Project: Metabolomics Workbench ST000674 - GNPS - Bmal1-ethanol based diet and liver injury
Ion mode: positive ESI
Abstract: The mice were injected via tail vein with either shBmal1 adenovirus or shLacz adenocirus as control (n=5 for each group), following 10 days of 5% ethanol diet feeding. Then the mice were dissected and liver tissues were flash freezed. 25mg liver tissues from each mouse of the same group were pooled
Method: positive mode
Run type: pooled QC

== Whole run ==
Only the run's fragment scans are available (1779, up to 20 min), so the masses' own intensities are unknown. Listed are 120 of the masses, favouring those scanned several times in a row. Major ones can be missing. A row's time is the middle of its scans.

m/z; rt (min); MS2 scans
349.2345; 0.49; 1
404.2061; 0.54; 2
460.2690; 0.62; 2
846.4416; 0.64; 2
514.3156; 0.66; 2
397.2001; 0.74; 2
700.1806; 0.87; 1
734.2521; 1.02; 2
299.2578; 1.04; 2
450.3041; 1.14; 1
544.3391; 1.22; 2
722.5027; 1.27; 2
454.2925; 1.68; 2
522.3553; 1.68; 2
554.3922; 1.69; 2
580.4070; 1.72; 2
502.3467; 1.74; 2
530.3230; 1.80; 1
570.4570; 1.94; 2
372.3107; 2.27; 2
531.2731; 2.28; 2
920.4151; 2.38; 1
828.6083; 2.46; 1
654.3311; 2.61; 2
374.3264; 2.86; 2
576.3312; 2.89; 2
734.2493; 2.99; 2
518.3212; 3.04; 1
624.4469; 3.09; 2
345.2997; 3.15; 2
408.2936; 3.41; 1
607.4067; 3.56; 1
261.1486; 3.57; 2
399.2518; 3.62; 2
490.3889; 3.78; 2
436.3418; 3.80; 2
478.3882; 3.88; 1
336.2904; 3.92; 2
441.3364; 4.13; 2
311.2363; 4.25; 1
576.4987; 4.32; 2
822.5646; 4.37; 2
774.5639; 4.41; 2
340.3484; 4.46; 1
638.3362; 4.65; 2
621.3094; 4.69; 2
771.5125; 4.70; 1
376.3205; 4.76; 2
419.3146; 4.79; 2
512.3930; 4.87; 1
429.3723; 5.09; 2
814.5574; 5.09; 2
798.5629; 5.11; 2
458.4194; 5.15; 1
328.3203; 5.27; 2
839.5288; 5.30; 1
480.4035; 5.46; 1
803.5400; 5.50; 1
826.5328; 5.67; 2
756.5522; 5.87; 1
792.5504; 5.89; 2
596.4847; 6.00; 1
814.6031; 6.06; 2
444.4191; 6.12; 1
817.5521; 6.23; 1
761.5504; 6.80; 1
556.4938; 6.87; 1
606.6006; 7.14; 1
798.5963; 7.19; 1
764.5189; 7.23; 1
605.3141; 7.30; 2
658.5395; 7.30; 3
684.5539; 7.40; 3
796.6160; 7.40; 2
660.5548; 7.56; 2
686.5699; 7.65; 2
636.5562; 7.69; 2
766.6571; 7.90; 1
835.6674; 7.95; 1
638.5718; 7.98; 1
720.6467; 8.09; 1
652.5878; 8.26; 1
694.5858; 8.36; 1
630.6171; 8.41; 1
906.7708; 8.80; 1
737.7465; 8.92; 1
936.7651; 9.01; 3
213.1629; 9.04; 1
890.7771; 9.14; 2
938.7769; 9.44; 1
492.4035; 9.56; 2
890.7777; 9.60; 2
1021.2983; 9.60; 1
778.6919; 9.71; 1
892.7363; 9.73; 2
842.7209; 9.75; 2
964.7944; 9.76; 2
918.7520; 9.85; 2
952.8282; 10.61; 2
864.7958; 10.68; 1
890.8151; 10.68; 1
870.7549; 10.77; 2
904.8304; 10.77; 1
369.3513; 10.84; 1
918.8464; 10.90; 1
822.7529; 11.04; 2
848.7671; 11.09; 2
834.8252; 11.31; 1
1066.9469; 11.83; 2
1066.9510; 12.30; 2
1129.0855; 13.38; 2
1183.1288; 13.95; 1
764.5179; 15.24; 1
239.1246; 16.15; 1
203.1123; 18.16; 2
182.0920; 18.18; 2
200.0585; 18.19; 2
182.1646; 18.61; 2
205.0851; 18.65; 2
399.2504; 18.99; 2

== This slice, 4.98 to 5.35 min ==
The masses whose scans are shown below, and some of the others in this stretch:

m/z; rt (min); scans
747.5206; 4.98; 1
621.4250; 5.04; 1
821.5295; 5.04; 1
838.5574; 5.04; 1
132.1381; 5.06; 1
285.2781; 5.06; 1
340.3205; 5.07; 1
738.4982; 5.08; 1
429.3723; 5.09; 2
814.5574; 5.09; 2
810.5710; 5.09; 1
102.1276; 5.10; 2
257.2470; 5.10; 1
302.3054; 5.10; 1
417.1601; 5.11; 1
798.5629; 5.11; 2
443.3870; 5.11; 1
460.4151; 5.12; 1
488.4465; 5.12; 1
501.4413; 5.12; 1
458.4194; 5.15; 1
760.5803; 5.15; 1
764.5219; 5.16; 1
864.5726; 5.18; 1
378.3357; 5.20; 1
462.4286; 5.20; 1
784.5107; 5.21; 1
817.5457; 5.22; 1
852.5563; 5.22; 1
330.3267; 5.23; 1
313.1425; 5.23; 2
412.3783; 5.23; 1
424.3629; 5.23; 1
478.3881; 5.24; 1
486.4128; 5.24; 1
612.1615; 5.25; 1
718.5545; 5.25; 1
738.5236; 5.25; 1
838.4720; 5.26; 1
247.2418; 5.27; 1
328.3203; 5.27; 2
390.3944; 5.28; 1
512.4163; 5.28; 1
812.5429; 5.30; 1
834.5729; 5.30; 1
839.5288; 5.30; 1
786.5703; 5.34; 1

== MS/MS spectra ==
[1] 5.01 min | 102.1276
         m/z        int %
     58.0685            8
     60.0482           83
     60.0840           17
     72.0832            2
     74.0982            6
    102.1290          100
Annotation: Ion formula probably C6H16N+.

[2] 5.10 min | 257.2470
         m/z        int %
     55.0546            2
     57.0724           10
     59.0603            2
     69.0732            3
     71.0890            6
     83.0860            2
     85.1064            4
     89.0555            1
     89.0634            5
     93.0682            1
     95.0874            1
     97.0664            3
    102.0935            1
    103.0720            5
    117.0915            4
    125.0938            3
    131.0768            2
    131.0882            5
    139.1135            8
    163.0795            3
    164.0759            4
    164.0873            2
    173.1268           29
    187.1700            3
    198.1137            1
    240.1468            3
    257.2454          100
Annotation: By mass alone: 83.0860 C6H11+, 55.0546 C4H7+. No confident formula. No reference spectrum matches.

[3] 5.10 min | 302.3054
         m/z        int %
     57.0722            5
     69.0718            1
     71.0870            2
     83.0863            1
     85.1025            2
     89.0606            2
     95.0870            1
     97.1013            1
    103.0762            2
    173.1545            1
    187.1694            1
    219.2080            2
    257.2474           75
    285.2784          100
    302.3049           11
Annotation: The ion is C18H40NO2+. Likely class: Fatty Acyls.
Peak assignments:
257.2474 C16H33O2+ loss of C2H7N
285.2784 C18H37O2+ loss of NH3
302.3049 C18H40NO2+ (precursor)

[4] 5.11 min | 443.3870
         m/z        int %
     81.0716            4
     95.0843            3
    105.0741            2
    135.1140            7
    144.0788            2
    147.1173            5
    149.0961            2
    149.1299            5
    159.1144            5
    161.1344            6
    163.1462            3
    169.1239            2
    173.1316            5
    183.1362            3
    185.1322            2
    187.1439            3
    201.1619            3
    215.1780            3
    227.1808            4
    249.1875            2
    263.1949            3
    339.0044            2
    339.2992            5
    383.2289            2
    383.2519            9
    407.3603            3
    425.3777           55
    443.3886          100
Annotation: The ion is C30H51O2+. This scan alone may not settle the call.
Peak assignments:
147.1173 C11H15+
227.1808 C17H23+
425.3777 C30H49O+ loss of H2O
443.3886 C30H51O2+ (precursor)

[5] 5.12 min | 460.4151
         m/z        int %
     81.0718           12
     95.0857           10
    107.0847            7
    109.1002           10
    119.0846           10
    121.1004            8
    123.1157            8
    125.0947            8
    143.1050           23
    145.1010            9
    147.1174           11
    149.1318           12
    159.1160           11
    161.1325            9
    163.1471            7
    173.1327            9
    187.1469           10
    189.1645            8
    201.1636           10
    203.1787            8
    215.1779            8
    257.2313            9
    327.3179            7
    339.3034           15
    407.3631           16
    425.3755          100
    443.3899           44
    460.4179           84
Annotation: Ion formula probably C30H54NO2+. Another ion of the same compound would help confirm this.

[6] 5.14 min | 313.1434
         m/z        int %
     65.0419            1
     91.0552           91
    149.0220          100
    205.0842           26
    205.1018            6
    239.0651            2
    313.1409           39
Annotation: The ion is C19H21O4+. This scan alone may not settle the call.

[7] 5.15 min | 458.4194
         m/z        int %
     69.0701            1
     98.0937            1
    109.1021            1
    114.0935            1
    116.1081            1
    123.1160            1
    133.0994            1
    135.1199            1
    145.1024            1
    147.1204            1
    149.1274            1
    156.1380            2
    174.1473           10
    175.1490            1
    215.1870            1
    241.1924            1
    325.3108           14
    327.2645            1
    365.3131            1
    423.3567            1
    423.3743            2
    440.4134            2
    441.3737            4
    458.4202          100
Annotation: By mass alone: 145.1024 C11H13+, 109.1021 C8H13+. No confident formula. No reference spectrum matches.

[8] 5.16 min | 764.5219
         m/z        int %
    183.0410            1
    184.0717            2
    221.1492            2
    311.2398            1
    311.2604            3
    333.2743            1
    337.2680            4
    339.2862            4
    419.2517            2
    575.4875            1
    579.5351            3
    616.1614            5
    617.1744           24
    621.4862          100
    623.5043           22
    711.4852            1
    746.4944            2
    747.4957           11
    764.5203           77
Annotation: Ion formula probably C43H75NO8P+. Likely class: Glycerophospholipids.
Peak assignments:
623.5043 C41H67O4+
747.4957 C43H72O8P+ loss of NH3
764.5203 C43H75NO8P+ (precursor)

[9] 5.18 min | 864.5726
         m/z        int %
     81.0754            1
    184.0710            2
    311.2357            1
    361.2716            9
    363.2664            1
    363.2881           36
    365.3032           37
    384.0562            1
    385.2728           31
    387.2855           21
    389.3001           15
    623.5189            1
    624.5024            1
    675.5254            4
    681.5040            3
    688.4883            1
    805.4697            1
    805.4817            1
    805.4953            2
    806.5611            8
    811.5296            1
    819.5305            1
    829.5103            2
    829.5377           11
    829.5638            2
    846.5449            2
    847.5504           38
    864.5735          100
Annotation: Ion formula probably C48H83NO10P+.
Peak assignments:
363.2881 C23H39O3+
829.5377 C48H78O9P+ loss of H2O + NH3
847.5504 C48H80O10P+ loss of NH3
864.5735 C48H83NO10P+ (precursor)

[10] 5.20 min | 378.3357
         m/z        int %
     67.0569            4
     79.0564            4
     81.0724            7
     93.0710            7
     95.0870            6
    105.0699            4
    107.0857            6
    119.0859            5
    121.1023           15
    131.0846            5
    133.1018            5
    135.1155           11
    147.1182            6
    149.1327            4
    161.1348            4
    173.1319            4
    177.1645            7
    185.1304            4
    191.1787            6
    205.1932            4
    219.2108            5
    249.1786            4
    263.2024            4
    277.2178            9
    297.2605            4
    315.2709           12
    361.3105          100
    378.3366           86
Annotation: Tentatively the lipid FA 22:4 ethyl ester (C24H40O2, [M+NH4]+).
Peak assignments:
93.0710 C7H9+
105.0699 C8H9+
107.0857 C8H11+
119.0859 C9H11+
121.1023 C9H13+
133.1018 C10H13+
147.1182 C11H15+
173.1319 C13H17+
177.1645 C13H21+
191.1787 C14H23+
219.2108 C16H27+
263.2024 C17H27O2+
277.2178 C18H29O2+
315.2709 C22H35O+
361.3105 C24H41O2+ loss of NH3
378.3366 C24H44NO2+ (precursor)

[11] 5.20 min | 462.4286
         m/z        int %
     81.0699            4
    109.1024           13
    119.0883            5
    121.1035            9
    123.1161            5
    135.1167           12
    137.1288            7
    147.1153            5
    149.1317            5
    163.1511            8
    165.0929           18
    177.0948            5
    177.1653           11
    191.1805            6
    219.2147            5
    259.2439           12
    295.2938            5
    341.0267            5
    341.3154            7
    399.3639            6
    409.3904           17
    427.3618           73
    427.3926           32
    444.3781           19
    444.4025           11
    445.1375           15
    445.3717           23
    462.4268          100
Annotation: Mass differences fit H2O + NH3 to 427.3926. By mass alone: 135.1167 C10H15+, 109.1024 C8H13+, 81.0699 C6H9+. No confident formula. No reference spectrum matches.

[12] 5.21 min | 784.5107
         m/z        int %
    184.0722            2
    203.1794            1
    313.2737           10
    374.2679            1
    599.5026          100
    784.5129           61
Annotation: Lipid: PS 36:4 (C42H74NO10P, [M+H]+).
Peak assignments:
313.2737 C19H37O3+
599.5026 C39H67O4+
784.5129 C42H75NO10P+ (precursor)

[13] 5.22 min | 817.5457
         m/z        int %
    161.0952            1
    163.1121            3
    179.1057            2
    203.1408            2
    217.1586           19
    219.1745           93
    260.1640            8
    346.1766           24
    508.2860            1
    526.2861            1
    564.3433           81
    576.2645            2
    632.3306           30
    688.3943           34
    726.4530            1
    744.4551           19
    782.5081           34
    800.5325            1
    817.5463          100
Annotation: Likely formula C48H69N3O7 ([M+NH4]+, ion C48H73N4O7+). Likely class: Benzene and substituted derivatives.
Candidates for C48H69N3O7 [M+NH4]+, with the chance of each:
0.12 CC(C)(C)c1cc(Cn2c(=O)n(Cc3cc(C(C)(C)C)c(O)c(C(C)(C)C)c3)c(=O)n(C(O)c3cc(C(C)(C)C)c(O)c(C(C)(C)C)c3)c2=O)cc(C(C)(C)C)c1O (in silico)
0.04 CC(C)(C)c1cc(Cn2c(=O)n(Cc3cc(C(C)(C)C)c(O)c(C(C)(C)C)c3)c(=O)n(Cc3cc(C(C)(C)C)c(O)c(C(C)(C)CO)c3)c2=O)cc(C(C)(C)C)c1O (in silico)
0.84 none of these
Peak assignments:
217.1586 C15H21O+
219.1745 C15H23O+
260.1640 C16H22NO2+
346.1766 C18H24N3O4+
564.3433 C33H46N3O5+
632.3306 C36H46N3O7+
688.3943 C40H54N3O7+
744.4551 C44H62N3O7+ loss of C4H11N
782.5081 C48H68N3O6+ loss of H2O + NH3
817.5463 C48H73N4O7+ (precursor)

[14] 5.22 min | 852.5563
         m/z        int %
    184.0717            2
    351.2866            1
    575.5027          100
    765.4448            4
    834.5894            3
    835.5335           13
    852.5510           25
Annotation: [M+NH4]+ of PI 34:2, C43H79O13P (rule-based lipid annotation). Sum composition; the individual chains are not resolved.
Peak assignments:
575.5027 C37H67O4+
835.5335 C43H80O13P+ loss of NH3

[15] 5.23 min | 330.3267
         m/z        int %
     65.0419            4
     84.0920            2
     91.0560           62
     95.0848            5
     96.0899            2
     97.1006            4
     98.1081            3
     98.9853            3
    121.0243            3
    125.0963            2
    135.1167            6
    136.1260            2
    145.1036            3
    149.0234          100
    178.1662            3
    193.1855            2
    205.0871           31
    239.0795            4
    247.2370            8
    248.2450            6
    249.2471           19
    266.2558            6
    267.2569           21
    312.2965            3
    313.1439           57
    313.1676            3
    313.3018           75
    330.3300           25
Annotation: Ion formula probably C20H42NO2+. What was isolated is the M+2 isotope of that ion.

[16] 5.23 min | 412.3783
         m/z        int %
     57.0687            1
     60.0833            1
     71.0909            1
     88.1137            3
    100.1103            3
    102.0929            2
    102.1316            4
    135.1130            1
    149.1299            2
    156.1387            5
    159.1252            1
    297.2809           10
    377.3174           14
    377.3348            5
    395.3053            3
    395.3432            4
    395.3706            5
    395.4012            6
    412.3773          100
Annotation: The ion is C25H50NO3+. This scan alone may not settle the call.

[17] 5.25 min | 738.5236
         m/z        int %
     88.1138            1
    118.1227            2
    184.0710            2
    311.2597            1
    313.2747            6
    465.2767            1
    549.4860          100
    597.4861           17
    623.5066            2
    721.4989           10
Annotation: PG 32:1, C38H73O10P, [M+NH4]+; phosphatidylglycerol (or its isomer BMP) by its class-specific fragments.
Peak assignments:
313.2747 C19H37O3+
549.4860 C35H65O4+
597.4861 C32H70O7P+
721.4989 C38H74O10P+ loss of NH3

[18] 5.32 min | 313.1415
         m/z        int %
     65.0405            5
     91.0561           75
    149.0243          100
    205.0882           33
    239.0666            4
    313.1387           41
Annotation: Ion formula probably C19H21O4+. This scan alone may not settle the call.

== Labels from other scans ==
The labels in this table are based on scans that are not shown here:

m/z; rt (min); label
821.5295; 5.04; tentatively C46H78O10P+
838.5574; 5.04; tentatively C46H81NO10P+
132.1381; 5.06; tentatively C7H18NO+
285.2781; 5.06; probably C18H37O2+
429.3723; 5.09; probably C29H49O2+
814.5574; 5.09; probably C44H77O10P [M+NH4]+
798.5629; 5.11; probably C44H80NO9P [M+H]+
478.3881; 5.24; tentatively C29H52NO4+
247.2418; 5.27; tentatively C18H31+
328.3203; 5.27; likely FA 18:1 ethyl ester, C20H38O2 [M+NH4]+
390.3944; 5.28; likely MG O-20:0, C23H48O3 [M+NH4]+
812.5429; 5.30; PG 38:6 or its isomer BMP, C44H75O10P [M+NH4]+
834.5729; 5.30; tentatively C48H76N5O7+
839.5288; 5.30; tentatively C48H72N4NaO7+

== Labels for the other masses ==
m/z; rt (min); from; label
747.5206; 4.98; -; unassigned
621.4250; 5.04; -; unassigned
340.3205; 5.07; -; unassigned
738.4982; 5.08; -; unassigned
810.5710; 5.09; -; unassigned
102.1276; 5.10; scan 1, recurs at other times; tentatively C6H16N+ (perhaps background, or a peak's tail)
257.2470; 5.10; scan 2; unassigned
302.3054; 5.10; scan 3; C18H40NO2+
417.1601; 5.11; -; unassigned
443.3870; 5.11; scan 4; probably C30H51O2+
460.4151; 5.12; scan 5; tentatively C30H54NO2+
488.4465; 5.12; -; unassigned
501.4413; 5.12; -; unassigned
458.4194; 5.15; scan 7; unassigned
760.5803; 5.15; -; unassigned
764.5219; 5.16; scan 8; tentatively C43H75NO8P+
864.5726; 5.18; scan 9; tentatively C48H83NO10P+
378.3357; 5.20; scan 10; tentatively FA 22:4 ethyl ester, C24H40O2 [M+NH4]+
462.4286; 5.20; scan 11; unassigned
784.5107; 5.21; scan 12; PS 36:4, C42H74NO10P [M+H]+
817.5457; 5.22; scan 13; probably C48H69N3O7 [M+NH4]+
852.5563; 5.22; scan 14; PI 34:2, C43H79O13P [M+NH4]+
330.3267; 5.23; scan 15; perhaps an isotope peak of C20H42NO2+
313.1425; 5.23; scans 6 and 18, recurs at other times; probably C19H21O4+ (perhaps background, or a peak's tail)
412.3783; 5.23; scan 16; probably C25H50NO3+
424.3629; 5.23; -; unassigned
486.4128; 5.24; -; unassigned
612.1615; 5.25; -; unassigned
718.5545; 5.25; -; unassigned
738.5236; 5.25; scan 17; PG 32:1 or its isomer BMP, C38H73O10P [M+NH4]+
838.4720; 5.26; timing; probably [M+K]+ of the molecule that gives 817.5457 (C48H69N3O7)
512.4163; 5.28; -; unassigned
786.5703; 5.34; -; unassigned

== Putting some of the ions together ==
- At 5.22 min, 2 masses probably come from one molecule, C48H69N3O7: 817.5457 [M+NH4]+ and 838.4720 [M+K]+.